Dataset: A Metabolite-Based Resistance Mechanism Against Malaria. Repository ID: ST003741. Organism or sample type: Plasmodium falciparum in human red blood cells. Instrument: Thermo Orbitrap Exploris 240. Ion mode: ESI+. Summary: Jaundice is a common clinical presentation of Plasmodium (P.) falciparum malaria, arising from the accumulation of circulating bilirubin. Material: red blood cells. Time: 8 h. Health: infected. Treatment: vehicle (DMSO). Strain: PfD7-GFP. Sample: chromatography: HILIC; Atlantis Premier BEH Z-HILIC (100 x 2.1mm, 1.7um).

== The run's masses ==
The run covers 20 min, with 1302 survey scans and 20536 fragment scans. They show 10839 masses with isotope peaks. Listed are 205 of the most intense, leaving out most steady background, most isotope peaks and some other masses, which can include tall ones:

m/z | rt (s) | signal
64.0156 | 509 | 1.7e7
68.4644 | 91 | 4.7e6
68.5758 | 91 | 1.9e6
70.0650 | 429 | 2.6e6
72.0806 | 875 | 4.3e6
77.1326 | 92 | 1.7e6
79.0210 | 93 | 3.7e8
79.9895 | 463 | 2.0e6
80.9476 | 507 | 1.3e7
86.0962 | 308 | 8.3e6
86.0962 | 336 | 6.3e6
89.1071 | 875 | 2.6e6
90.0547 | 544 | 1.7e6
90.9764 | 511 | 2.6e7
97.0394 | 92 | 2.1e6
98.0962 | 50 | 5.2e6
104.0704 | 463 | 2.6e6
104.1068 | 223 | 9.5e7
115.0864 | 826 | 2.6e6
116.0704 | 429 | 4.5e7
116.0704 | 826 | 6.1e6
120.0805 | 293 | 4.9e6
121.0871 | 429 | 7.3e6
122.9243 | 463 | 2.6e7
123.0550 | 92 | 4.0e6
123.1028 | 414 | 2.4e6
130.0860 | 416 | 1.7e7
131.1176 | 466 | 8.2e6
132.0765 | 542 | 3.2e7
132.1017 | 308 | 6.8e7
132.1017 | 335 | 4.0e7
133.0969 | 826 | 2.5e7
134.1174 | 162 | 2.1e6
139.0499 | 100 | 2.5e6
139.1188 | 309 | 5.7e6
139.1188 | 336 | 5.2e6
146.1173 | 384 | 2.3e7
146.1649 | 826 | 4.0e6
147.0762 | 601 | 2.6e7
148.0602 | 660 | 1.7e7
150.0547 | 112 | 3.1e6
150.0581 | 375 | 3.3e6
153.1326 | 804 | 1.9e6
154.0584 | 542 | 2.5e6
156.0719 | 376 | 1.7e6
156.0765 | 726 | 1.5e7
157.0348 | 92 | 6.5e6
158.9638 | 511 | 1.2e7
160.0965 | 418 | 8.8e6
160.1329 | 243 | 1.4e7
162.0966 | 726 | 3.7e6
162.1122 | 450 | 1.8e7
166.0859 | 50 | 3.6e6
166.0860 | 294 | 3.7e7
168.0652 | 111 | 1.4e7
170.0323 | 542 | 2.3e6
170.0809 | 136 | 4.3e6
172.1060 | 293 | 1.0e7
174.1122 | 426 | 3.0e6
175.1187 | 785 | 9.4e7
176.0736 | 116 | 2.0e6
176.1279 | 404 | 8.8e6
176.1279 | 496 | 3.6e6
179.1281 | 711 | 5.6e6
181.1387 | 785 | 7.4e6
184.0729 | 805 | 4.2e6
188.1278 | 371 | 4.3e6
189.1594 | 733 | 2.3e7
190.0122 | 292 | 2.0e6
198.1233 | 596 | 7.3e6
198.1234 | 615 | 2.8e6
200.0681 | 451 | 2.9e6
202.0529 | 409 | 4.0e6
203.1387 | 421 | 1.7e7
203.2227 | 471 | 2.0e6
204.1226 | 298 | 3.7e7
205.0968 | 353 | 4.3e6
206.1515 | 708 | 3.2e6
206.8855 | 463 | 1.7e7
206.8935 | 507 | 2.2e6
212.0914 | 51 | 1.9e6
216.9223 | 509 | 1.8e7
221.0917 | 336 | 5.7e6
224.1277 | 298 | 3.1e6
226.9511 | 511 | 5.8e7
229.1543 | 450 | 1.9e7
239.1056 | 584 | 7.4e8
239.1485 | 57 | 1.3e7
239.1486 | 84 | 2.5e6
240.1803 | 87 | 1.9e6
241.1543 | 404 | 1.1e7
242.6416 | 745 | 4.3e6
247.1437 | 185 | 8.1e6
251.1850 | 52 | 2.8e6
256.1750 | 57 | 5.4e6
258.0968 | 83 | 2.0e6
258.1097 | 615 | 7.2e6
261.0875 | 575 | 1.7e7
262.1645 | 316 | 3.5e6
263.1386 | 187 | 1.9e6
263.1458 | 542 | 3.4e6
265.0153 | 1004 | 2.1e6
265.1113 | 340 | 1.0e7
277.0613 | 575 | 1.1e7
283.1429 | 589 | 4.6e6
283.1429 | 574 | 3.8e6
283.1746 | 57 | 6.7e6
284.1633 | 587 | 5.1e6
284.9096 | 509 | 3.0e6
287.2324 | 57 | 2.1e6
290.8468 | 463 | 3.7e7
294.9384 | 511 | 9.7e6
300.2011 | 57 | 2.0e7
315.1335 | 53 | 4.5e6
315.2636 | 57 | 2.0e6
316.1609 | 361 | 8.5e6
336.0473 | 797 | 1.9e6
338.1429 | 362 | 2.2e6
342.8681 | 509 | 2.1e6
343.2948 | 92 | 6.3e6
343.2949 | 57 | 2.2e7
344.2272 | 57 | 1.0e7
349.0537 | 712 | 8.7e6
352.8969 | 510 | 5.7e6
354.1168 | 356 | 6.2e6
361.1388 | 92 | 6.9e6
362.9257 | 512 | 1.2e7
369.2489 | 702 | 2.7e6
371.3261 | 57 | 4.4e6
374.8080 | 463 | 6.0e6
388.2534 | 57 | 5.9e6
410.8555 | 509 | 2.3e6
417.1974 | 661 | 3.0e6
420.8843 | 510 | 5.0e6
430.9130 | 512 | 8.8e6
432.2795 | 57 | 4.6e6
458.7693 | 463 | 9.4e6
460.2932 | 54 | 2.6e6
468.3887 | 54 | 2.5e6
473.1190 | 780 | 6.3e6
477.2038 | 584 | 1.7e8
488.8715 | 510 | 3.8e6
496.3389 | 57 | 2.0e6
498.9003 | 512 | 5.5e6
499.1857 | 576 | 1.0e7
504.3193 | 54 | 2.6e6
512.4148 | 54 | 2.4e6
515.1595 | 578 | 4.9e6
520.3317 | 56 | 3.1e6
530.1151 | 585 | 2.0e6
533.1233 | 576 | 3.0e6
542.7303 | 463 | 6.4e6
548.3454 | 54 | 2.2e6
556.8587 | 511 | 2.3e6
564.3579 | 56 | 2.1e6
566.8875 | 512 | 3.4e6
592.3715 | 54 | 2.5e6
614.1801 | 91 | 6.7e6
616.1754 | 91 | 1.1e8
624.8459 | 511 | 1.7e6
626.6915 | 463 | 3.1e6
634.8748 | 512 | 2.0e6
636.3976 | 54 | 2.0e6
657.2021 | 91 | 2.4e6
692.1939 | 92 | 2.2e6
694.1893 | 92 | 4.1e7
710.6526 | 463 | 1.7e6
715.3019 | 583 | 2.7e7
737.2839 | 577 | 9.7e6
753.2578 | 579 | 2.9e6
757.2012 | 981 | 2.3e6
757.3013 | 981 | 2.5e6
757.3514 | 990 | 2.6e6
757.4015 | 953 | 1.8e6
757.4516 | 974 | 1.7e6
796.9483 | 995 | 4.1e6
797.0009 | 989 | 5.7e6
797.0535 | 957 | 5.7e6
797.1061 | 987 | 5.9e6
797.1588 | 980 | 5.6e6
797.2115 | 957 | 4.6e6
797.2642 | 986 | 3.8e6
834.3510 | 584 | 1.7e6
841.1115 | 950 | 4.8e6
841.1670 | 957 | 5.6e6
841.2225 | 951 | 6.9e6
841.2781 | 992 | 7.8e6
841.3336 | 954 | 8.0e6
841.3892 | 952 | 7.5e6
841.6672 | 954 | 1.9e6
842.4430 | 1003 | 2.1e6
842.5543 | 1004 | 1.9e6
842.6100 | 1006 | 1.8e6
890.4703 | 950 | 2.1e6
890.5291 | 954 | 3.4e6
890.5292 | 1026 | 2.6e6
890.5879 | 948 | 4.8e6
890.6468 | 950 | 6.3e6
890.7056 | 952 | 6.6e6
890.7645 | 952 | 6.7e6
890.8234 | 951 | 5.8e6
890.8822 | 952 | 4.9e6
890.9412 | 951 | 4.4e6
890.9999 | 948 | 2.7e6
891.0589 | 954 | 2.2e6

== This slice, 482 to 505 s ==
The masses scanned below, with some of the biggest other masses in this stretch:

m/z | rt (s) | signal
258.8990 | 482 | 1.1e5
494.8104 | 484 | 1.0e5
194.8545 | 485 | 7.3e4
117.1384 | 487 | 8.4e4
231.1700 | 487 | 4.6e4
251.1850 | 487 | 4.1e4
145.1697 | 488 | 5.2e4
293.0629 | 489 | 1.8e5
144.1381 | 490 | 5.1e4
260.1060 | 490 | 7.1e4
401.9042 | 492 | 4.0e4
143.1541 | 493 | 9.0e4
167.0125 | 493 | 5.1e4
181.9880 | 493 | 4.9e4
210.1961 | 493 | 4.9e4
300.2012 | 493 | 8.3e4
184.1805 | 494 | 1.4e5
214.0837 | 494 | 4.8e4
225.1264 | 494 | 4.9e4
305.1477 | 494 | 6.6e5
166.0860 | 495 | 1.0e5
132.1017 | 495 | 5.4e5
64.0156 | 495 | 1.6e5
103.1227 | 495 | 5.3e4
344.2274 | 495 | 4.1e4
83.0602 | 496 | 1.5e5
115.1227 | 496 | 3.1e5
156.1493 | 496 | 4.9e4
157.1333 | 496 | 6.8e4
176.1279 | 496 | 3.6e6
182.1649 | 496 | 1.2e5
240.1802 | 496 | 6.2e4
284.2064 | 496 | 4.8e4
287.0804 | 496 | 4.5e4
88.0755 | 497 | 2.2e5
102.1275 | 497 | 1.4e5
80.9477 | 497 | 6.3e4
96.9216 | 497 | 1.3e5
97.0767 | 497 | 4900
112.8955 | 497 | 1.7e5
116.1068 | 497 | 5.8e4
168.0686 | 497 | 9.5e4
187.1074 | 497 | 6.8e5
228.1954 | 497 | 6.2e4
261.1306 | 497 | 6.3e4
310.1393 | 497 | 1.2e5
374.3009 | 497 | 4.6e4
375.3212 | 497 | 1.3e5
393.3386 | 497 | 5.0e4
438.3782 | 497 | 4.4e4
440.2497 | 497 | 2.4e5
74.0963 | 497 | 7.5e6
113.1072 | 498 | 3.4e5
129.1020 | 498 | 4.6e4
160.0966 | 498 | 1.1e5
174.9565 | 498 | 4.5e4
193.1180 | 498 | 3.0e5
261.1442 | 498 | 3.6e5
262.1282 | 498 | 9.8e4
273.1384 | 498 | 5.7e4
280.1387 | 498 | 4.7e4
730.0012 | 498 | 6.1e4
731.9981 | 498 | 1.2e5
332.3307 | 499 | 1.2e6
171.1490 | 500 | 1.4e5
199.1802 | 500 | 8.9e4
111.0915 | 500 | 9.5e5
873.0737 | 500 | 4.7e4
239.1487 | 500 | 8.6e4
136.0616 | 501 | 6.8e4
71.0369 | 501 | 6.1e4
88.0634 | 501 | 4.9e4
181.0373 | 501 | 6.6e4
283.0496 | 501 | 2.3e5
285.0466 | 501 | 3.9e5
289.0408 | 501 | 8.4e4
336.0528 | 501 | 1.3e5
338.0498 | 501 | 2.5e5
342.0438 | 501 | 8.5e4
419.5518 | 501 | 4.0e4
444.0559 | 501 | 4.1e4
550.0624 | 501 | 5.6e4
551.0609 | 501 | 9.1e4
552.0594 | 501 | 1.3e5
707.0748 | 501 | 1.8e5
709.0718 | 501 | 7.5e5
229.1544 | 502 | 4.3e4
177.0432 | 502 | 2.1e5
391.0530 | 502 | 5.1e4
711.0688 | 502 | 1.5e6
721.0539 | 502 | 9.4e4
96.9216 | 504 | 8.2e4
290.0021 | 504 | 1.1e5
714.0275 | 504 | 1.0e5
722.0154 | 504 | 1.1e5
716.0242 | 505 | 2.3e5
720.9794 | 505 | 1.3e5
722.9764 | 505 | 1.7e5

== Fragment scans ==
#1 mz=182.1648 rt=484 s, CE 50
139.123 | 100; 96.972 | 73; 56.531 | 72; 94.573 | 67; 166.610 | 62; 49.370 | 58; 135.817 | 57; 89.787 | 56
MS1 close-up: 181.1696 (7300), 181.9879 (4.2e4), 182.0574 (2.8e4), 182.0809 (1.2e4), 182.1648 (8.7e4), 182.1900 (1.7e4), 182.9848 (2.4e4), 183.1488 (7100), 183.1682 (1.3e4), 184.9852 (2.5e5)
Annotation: Ion formula C10H20N3+; adduct and structure open. This scan alone may not settle the call. Much of the strong signal is not assigned to this ion. The spectrum may be mixed.

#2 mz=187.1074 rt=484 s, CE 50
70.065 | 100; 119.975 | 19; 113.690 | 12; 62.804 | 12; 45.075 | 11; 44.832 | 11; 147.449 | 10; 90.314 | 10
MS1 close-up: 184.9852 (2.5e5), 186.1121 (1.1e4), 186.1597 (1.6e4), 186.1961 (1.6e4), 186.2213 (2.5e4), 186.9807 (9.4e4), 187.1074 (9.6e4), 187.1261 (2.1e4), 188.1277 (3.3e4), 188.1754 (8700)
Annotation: Ion C8H15N2O3+, likely [M+H]+ of C8H14N2O3; structure open. The spectrum may be mixed.
Structure candidates for C8H14N2O3 [M+H]+, most likely first: Alanyl-proline, CC(N)C(=O)N1CCCC1C(=O)O 0.34; Methyl prolylglycinate, COC(=O)CNC(=O)C1CCCN1 0.05; something else 0.61

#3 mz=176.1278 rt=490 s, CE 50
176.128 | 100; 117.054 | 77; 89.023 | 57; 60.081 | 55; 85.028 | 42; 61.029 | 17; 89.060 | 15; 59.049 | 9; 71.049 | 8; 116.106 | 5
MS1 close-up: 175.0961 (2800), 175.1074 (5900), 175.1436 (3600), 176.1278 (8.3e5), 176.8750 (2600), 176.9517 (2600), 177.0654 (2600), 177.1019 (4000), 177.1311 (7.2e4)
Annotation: Ion formula C8H18NO3+; adduct and structure open.
Structure candidates for C8H18NO3 [M]+, most likely first: (3-carboxy-3-methoxypropyl)-trimethylazanium, COC(CC[N+](C)(C)C)C(=O)O 0.14; COC(=O)C(O)CC[N+](C)(C)C (in silico) 0.06; something else 0.80

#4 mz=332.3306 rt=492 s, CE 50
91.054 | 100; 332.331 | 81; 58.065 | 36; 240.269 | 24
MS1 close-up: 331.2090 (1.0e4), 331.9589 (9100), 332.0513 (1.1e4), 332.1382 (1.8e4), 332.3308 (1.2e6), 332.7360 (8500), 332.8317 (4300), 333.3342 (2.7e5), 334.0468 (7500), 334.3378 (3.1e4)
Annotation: Ion formula C23H42N+; adduct and structure open.

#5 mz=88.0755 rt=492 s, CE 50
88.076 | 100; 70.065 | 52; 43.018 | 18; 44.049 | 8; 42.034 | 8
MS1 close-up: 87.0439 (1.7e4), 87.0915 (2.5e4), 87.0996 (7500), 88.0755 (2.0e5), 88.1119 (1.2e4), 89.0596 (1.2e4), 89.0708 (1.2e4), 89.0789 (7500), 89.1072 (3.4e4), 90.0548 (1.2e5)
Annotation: Ion C4H10NO+, likely [M+H]+ of C4H9NO; structure open.
Structure candidates for C4H9NO [M+H]+, most likely first: 3-aminobutan-2-one, CC(=O)C(C)N 0.11; 4-iminobutan-2-ol, CC(O)CC=N 0.03; something else 0.86

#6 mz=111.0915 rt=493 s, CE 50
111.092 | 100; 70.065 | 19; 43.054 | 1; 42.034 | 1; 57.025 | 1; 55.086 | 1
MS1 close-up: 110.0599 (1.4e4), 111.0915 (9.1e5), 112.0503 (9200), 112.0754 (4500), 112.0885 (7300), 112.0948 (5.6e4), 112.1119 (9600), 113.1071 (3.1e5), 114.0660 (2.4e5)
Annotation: Fragments: 70.065 C4H8N+, 43.054 C3H7+. Ion formula C6H11N2+; adduct and structure open.

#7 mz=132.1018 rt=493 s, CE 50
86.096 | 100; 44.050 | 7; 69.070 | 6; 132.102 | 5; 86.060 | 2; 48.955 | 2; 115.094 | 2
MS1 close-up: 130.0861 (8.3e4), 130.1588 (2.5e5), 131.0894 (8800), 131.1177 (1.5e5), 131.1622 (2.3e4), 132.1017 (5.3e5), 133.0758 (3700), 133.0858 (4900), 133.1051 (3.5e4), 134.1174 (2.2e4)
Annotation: Assigned product ions: 86.096 C5H12N+, 69.070 C5H9+, 44.050 C2H6N+. Ion formula C6H14NO2+; adduct and structure open.

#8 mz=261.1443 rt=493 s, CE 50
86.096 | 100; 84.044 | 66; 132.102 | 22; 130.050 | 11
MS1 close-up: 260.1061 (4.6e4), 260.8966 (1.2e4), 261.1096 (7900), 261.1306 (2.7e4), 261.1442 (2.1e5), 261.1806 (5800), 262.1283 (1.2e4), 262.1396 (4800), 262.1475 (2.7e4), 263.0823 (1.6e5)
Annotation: Assigned product ions: 86.096 C5H12N+, 84.044 C4H6NO+. Ion C11H21N2O5+, likely [M+H]+ of C11H20N2O5; structure open. Likely class: Carboxylic acids and derivatives.
Structure candidates for C11H20N2O5 [M+H]+, most likely first: gamma-Glutamylleucine, CC(C)CC(NC(=O)CCC(N)C(=O)O)C(=O)O 0.19; gamma-Glu-Ile, CCC(C)C(NC(=O)CCC(N)C(=O)O)C(=O)O 0.11; Glu-Leu, CC(C)CC(NC(=O)C(N)CCC(=O)O)C(=O)O 0.09; something else 0.61

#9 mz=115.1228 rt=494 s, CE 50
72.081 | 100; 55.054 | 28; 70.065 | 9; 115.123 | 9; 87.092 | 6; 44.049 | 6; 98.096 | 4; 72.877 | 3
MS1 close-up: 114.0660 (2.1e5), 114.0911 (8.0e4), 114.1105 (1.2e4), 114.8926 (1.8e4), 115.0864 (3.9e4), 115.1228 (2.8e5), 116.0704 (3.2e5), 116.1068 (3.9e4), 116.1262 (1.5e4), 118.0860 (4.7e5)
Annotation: Peaks explained: 72.081 C4H10N+, 55.054 C4H7+. Ion C6H15N2+, likely [M+H]+ of C6H14N2; structure open.
Structure candidates for C6H14N2 [M+H]+, most likely first: 2,4,5-trimethylimidazolidine, CC1NC(C)C(C)N1 0.05; 2-methyl-1,3-diazepane, CC1NCCCCN1 0.04; N'-ethenylbutane-1,4-diamine, C=CNCCCCN 0.04; 2-(aziridin-1-yl)-2-methylpropan-1-amine, CC(C)(CN)N1CC1 0.03; something else 0.84

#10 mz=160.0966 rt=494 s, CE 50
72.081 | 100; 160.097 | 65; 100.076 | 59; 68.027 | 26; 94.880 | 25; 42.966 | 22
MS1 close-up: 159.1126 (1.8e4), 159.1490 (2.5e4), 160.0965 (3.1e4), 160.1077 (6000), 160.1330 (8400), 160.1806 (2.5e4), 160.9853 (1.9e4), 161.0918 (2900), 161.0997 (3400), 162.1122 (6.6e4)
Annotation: Fragment formulas: 100.076 C5H10NO+, 72.081 C4H10N+. Ion formula C7H14NO3+; adduct and structure open.

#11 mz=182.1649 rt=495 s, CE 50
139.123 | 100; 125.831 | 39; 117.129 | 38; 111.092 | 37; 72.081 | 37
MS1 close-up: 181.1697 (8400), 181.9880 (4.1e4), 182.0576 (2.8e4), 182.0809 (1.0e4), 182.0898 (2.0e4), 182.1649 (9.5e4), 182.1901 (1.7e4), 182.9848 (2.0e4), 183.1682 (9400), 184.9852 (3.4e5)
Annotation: Peaks explained: 139.123 C8H15N2+, 111.092 C6H11N2+, 72.081 C4H10N+. Ion C10H20N3+, likely [M+H]+ of C10H19N3; structure open. The spectrum may be mixed.

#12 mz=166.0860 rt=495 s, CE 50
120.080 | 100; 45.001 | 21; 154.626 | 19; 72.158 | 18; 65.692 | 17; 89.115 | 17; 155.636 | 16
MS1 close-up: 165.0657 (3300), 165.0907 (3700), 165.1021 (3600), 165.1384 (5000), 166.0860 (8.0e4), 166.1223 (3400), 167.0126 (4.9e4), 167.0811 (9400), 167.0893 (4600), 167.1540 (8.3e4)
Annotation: Ion C9H12NO2+, likely [M+H]+ of C9H11NO2; structure open. Much of the strong signal is not assigned to this ion.

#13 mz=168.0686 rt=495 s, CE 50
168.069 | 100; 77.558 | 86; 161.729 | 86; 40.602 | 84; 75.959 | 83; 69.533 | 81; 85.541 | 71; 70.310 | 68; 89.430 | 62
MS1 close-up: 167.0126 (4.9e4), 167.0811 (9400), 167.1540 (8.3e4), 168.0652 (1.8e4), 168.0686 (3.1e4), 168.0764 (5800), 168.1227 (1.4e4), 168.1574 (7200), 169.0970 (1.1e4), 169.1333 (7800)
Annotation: Ion formula C5H14NO3S+; adduct and structure open. This scan alone may not settle the call. Much of the strong signal is not assigned to this ion. The spectrum may be mixed.

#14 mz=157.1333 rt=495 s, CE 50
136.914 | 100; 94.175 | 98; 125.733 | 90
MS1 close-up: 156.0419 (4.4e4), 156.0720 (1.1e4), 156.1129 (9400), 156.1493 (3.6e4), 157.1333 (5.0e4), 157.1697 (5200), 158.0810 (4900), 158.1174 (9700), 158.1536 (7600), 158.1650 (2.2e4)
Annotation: Tentative composition C8H17N2O+. Another ion of the same compound would help confirm this. Much of the strong signal is not assigned to this ion.

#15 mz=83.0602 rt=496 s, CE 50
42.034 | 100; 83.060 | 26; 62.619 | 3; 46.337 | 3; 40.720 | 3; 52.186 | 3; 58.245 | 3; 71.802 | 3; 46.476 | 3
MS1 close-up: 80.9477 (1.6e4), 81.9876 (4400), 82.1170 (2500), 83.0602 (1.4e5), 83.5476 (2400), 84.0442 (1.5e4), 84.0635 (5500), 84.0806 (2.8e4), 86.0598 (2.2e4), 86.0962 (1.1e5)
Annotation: Ion formula C4H7N2+; adduct and structure open. This scan alone may not settle the call.

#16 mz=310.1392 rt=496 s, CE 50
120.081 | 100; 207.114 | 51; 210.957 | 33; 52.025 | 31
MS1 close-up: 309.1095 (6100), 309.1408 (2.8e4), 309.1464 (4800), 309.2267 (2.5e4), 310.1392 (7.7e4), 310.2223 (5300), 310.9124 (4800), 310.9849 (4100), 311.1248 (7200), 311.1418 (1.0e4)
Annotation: Tentative composition C14H20N3O5+. This scan alone may not settle the call.

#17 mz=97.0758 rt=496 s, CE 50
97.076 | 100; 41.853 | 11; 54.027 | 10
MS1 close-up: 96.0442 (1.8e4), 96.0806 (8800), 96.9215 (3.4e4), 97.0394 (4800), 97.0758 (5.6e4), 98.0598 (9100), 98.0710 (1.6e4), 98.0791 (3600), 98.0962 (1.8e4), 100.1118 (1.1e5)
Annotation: Tentative composition C5H9N2+. This scan alone may not settle the call.

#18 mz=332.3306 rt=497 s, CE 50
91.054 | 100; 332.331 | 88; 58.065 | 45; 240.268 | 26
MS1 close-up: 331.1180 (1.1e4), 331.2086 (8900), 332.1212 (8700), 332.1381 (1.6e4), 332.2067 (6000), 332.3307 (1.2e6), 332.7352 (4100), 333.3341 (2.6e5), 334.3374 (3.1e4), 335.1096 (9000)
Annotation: Fragments: 240.268 C16H34N+, 91.054 C7H7+, 58.065 C3H8N+. [M]+ of C23H42N: Benzyl-dimethyl-tetradecylammonium, CCCCCCCCCCCCCC[N+](C)(C)Cc1ccccc1, or an isomer much like it. Likely class: Benzene and substituted derivatives.

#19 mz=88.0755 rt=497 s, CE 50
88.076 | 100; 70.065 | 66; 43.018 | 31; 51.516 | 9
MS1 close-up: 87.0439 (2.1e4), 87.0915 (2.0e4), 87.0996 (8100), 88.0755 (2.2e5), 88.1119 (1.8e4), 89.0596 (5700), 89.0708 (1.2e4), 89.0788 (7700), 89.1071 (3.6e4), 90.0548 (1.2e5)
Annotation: Ion C4H10NO+, likely [M+H]+ of C4H9NO; structure open.
Structure candidates for C4H9NO [M+H]+, most likely first: Dimethylacetamide, CC(=O)N(C)C 0.12; 3-aminobutan-2-one, CC(=O)C(C)N 0.07; pyrrolidin-3-ol, OC1CCNC1 0.04; 2-(1-Aziridinyl)ethanol, OCCN1CC1 0.03; something else 0.74

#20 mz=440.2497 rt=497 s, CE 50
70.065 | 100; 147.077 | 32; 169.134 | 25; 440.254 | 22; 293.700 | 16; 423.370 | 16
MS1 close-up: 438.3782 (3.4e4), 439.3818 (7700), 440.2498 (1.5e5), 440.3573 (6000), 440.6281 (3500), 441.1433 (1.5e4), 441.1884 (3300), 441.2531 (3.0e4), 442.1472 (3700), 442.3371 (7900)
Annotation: Ion C20H34N5O6+, likely [M+H]+ of C20H33N5O6; structure open. This scan alone may not settle the call.
Structure candidates for C20H33N5O6 [M+H]+, most likely first: CC(C)C(N)C(=O)N1CCCC1C(=O)N1CCCC1C(=O)NC(CCC(N)=O)C(=O)O (in silico) 0.07; CC(C)C(NC(=O)C1CCCN1C(=O)C1CCCN1)C(=O)NC(CCC(N)=O)C(=O)O (in silico) 0.05; something else 0.88

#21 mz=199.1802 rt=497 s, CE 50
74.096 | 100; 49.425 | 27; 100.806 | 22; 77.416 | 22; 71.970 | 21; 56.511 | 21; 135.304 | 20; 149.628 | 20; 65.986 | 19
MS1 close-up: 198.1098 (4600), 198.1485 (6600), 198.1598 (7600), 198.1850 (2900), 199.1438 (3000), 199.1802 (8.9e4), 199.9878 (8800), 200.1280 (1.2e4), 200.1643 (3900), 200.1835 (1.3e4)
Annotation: Tentative composition C11H23N2O+. Much of the strong signal is not assigned to this ion.

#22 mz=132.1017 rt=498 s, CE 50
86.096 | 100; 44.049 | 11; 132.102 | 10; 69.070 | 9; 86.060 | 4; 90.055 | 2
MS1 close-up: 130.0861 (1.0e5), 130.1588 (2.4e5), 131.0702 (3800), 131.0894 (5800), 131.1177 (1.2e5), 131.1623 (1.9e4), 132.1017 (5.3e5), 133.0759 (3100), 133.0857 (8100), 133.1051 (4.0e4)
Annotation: Assigned product ions: 86.096 C5H12N+, 69.070 C5H9+, 44.049 C2H6N+. Ion formula C6H14NO2+; adduct and structure open. Likely class: Carboxylic acids and derivatives.

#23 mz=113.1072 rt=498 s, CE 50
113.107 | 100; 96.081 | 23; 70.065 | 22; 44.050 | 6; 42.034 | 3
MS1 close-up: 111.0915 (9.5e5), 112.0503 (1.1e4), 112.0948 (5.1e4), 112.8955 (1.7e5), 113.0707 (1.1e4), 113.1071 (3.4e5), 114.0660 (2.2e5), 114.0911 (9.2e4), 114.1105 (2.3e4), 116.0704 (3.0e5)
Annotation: Assigned ions: 96.081 C6H10N+, 70.065 C4H8N+. Ion formula C6H13N2+; adduct and structure open.
Structure candidates for C6H12N2 [M+H]+, most likely first: 2,4,5-trimethyl-2,3-dihydro-1H-imidazole, CC1=C(C)NC(C)N1 0.03; 5,6-dimethyl-1,2,3,6-tetrahydropyrazine, CC1=NCCNC1C 0.03; 1,2,3,6,7,8-hexahydro-1,4-diazocine, C1=NCCNCCC1 0.03; 1-[(2R)-pyrrolidin-2-yl]ethanimine, CC(=N)C1CCCN1 0.03; something else 0.88

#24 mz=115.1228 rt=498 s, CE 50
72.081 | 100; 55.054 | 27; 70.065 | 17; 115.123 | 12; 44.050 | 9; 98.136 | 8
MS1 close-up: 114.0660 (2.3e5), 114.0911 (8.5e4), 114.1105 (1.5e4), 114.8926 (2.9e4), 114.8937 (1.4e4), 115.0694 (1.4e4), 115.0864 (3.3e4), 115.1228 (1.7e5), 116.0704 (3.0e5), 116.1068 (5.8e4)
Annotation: Fragments: 72.081 C4H10N+, 70.065 C4H8N+, 55.054 C4H7+, 44.050 C2H6N+. Ion C6H15N2+, likely [M+H]+ of C6H14N2; structure open.
Structure candidates for C6H14N2 [M+H]+, most likely first: 2,4,5-trimethylimidazolidine, CC1NC(C)C(C)N1 0.05; 2-methyl-1,3-diazepane, CC1NCCCCN1 0.04; N'-ethenylbutane-1,4-diamine, C=CNCCCCN 0.04; 2-(aziridin-1-yl)-2-methylpropan-1-amine, CC(C)(CN)N1CC1 0.03; something else 0.84

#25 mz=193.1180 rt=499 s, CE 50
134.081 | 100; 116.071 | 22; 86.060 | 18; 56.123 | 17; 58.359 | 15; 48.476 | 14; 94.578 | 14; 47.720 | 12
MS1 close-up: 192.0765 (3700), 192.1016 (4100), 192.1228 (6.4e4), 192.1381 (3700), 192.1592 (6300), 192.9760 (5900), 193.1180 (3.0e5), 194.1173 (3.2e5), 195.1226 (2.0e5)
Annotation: Assigned product ions: 134.081 C5H12NO3+, 116.071 C5H10NO2+, 86.060 C4H8NO+. Ion formula C7H17N2O4+; adduct and structure open.

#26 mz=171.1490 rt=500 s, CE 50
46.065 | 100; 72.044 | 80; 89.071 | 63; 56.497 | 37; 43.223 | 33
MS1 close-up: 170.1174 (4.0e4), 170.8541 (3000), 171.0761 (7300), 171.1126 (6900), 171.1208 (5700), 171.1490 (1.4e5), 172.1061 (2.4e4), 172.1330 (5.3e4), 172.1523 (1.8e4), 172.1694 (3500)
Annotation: Assigned ions: 72.044 C3H6NO+, 46.065 C2H8N+. C9H18N2O, seen as [M+H]+; assigned to 3-Cyclohexyl-1,1-dimethylurea, CN(C)C(=O)NC1CCCCC1.
Structure candidates for C9H18N2O [M+H]+, most likely first: 3-Cyclohexyl-1,1-dimethylurea, CN(C)C(=O)NC1CCCCC1 0.90; something else 0.10

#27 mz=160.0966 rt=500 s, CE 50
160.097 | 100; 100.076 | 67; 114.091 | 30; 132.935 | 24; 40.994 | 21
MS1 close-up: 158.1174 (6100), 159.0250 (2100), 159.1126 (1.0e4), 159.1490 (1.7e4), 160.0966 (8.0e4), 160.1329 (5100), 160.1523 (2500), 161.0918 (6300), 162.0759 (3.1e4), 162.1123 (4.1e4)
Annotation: Assigned product ions: 114.091 C6H12NO+, 100.076 C5H10NO+. Ion C7H14NO3+, likely [M+H]+ of C7H13NO3; structure open.
Structure candidates for C7H13NO3 [M+H]+, most likely first: C2:0 N-Acyl 5-aminovaleric acid, CC(=O)NCCCCC(=O)O 0.20; (1-amino-4-oxopentan-2-yl) acetate, CC(=O)CC(CN)OC(C)=O 0.04; something else 0.76

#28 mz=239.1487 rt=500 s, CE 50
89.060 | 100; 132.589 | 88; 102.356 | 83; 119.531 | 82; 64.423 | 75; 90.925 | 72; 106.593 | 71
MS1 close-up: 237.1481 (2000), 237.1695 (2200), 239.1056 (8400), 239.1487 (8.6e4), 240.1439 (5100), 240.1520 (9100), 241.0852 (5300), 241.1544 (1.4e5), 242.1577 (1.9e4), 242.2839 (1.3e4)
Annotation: Ion formula C10H23O6+; adduct and structure open. This scan alone may not settle the call. Much of the strong signal is not assigned to this ion.

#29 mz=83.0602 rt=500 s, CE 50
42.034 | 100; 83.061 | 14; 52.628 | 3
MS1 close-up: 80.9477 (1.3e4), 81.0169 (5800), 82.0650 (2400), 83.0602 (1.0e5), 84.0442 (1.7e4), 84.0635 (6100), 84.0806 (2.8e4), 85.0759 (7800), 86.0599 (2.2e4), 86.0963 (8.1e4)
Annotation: Ion formula C4H7N2+; adduct and structure open. This scan alone may not settle the call.

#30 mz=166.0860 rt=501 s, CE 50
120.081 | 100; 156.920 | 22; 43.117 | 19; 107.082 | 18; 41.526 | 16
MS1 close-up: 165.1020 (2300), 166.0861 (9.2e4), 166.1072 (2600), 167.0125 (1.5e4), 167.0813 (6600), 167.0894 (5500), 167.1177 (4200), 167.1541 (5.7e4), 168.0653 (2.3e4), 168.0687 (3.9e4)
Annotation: Ion C9H12NO2+, likely [M+H]+ of C9H11NO2; structure open.
Structure candidates for C9H11NO2 [M+H]+, most likely first: Phenylalanine, NC(Cc1ccccc1)C(=O)O 0.11; something else 0.89

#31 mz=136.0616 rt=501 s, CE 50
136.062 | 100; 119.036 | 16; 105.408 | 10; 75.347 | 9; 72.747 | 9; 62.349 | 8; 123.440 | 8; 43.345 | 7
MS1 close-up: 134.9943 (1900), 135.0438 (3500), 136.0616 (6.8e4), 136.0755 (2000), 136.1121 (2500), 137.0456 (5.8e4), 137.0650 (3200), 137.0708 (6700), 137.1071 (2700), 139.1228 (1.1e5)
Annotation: Ion formula C5H6N5+; adduct and structure open. This scan alone may not settle the call.

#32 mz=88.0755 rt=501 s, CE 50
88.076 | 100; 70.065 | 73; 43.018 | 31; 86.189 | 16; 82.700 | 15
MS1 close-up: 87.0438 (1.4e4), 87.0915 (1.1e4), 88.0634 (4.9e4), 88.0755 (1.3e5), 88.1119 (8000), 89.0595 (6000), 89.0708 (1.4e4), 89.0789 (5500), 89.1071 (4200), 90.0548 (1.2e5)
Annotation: Peaks explained: 70.065 C4H8N+, 43.018 C2H3O+. Ion C4H10NO+, likely [M+H]+ of C4H9NO; structure open.
Structure candidates for C4H9NO [M+H]+, most likely first: Dimethylacetamide, CC(=O)N(C)C 0.24; 3-aminobutan-2-one, CC(=O)C(C)N 0.07; pyrrolidin-3-ol, OC1CCNC1 0.04; 2-(1-Aziridinyl)ethanol, OCCN1CC1 0.03; something else 0.62

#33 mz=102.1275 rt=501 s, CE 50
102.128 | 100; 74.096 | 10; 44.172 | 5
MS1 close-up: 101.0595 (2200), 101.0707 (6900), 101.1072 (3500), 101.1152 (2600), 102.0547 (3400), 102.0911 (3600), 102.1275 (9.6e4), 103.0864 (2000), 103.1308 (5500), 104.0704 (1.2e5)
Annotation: [M+H]+ of C6H15N, probably Triethylamine, CCN(CC)CC. This scan alone may not settle the call.
Structure candidates for C6H15N [M+H]+, most likely first: Triethylamine, CCN(CC)CC 0.72; something else 0.28

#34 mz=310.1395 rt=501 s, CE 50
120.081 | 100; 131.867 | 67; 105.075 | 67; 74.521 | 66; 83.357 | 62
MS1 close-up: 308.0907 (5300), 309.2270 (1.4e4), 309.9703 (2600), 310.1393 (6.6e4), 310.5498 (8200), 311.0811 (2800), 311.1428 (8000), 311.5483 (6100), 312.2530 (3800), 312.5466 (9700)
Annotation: Tentative composition C14H20N3O5+. This scan alone may not settle the call. Much of the strong signal is not assigned to this ion.

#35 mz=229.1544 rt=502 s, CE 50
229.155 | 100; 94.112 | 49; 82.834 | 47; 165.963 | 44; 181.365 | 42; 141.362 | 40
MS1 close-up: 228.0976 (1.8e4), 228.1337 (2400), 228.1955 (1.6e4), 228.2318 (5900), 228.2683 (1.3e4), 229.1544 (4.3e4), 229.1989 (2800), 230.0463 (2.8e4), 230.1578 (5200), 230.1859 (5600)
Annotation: Tentative composition C11H21N2O3+. This scan alone may not settle the call. Much of the strong signal is not assigned to this ion.

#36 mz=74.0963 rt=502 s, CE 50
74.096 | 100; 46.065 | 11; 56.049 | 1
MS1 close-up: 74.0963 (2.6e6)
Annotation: Ion formula C4H12N+; adduct and structure open.

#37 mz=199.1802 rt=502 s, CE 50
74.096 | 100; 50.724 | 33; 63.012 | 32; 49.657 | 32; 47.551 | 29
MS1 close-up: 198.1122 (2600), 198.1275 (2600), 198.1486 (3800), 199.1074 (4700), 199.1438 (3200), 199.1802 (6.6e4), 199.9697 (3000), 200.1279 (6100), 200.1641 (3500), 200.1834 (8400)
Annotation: Ion formula C11H23N2O+; adduct and structure open. This scan alone may not settle the call. Much of the strong signal is not assigned to this ion.

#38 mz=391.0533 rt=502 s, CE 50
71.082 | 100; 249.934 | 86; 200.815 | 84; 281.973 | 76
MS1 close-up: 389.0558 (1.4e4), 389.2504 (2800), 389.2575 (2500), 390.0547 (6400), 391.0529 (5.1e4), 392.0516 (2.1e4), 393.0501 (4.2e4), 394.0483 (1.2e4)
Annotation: Reads as inorganic or metal-containing ion.

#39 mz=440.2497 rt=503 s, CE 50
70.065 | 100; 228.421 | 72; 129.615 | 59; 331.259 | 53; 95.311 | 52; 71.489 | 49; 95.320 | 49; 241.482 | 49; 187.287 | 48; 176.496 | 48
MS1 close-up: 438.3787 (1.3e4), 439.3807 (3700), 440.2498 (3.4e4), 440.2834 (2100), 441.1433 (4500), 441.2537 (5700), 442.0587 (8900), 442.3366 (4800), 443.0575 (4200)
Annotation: Ion formula C20H34N5O6+; adduct and structure open. This scan alone may not settle the call. Much of the strong signal is not assigned to this ion.

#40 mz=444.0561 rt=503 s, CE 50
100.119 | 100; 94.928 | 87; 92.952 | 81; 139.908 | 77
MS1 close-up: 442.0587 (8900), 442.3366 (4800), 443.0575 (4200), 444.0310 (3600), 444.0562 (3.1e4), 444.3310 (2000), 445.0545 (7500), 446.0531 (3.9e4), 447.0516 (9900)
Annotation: Reads as inorganic or metal-containing ion.

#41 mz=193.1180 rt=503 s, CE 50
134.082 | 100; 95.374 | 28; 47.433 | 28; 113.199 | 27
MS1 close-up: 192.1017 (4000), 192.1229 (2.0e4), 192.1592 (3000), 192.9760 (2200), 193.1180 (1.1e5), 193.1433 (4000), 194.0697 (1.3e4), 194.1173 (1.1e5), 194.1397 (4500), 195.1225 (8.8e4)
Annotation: Ion formula C7H17N2O4+; adduct and structure open. This scan alone may not settle the call.

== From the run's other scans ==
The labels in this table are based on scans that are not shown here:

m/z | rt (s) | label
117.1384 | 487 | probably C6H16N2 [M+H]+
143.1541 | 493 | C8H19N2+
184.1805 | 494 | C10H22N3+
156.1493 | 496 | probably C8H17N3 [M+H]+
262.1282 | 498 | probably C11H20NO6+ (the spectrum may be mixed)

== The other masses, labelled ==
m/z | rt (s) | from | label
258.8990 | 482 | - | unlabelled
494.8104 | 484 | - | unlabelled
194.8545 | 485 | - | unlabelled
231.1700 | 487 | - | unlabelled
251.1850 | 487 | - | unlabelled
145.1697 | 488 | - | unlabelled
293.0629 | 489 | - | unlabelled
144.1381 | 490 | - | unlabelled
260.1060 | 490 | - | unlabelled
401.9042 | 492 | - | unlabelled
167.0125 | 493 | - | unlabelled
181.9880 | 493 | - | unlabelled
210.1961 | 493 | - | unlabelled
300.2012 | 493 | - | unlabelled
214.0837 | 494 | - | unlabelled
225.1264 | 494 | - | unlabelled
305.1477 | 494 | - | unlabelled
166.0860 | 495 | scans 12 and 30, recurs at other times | probably C9H11NO2 [M+H]+ (the spectrum may be mixed) (perhaps background, or a peak's tail)
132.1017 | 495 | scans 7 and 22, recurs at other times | C6H14NO2+ (perhaps background, or a peak's tail)
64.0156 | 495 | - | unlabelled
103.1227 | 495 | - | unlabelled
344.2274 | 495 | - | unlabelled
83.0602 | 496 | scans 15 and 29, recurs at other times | probably C4H7N2+ (perhaps background, or a peak's tail)
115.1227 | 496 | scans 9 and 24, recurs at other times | probably C6H14N2 [M+H]+ (perhaps background, or a peak's tail)
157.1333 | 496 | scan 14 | tentatively C8H17N2O+ (the spectrum may be mixed)
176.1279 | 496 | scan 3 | C8H18NO3+
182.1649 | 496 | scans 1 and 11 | probably C10H19N3 [M+H]+ (the spectrum may be mixed)
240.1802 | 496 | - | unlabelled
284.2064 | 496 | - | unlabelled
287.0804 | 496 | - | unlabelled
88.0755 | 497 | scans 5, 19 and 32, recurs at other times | probably C4H9NO [M+H]+ (perhaps background, or a peak's tail)
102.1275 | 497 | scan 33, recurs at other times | likely Triethylamine, C6H15N [M+H]+, usually a lab contaminant (perhaps background, or a peak's tail)
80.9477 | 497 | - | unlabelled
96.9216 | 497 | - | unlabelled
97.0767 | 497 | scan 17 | tentatively C5H9N2+
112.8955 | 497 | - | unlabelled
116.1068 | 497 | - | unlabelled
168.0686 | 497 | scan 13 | probably C5H14NO3S+ (the spectrum may be mixed)
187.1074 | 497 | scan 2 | probably C8H14N2O3 [M+H]+ (the spectrum may be mixed)
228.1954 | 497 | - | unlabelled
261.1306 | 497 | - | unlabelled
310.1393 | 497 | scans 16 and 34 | tentatively C14H20N3O5+
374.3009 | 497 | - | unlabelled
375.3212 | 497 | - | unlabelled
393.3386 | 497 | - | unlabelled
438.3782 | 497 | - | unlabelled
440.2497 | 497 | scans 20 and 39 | probably C20H33N5O6 [M+H]+
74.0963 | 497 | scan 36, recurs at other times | C4H12N+ (perhaps background, or a peak's tail)
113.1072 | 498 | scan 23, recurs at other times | C6H13N2+ (perhaps background, or a peak's tail)
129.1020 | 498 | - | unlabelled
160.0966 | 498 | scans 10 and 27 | probably C7H13NO3 [M+H]+
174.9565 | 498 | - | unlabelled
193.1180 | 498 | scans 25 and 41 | C7H17N2O4+
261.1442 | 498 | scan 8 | probably C11H20N2O5 [M+H]+
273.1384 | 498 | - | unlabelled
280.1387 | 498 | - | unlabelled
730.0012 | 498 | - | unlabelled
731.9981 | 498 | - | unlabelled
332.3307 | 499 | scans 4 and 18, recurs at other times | Benzyl-dimethyl-tetradecylammonium or an isomer, C23H42N [M]+, usually a lab contaminant (perhaps background, or a peak's tail)
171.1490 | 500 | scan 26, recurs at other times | 3-Cyclohexyl-1,1-dimethylurea, C9H18N2O [M+H]+ (perhaps background, or a peak's tail)
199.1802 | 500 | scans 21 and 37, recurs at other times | tentatively C11H23N2O+ (the spectrum may be mixed) (perhaps background, or a peak's tail)
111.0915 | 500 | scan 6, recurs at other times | C6H11N2+ (perhaps background, or a peak's tail)
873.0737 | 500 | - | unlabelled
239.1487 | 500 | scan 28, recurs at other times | probably C10H23O6+ (the spectrum may be mixed) (perhaps background, or a peak's tail)
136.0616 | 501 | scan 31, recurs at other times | probably C5H6N5+ (perhaps background, or a peak's tail)
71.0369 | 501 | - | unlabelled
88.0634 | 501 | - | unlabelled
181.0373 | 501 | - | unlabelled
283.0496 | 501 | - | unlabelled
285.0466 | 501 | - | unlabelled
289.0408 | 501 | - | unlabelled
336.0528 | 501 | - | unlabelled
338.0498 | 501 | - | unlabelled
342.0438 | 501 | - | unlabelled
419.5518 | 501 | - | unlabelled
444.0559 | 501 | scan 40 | probably an inorganic or metal-containing ion
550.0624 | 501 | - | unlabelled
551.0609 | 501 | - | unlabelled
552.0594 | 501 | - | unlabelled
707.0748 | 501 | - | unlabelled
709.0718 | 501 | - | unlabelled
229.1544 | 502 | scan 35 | tentatively C11H21N2O3+ (the spectrum may be mixed)
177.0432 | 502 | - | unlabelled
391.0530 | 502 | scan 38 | probably an inorganic or metal-containing ion
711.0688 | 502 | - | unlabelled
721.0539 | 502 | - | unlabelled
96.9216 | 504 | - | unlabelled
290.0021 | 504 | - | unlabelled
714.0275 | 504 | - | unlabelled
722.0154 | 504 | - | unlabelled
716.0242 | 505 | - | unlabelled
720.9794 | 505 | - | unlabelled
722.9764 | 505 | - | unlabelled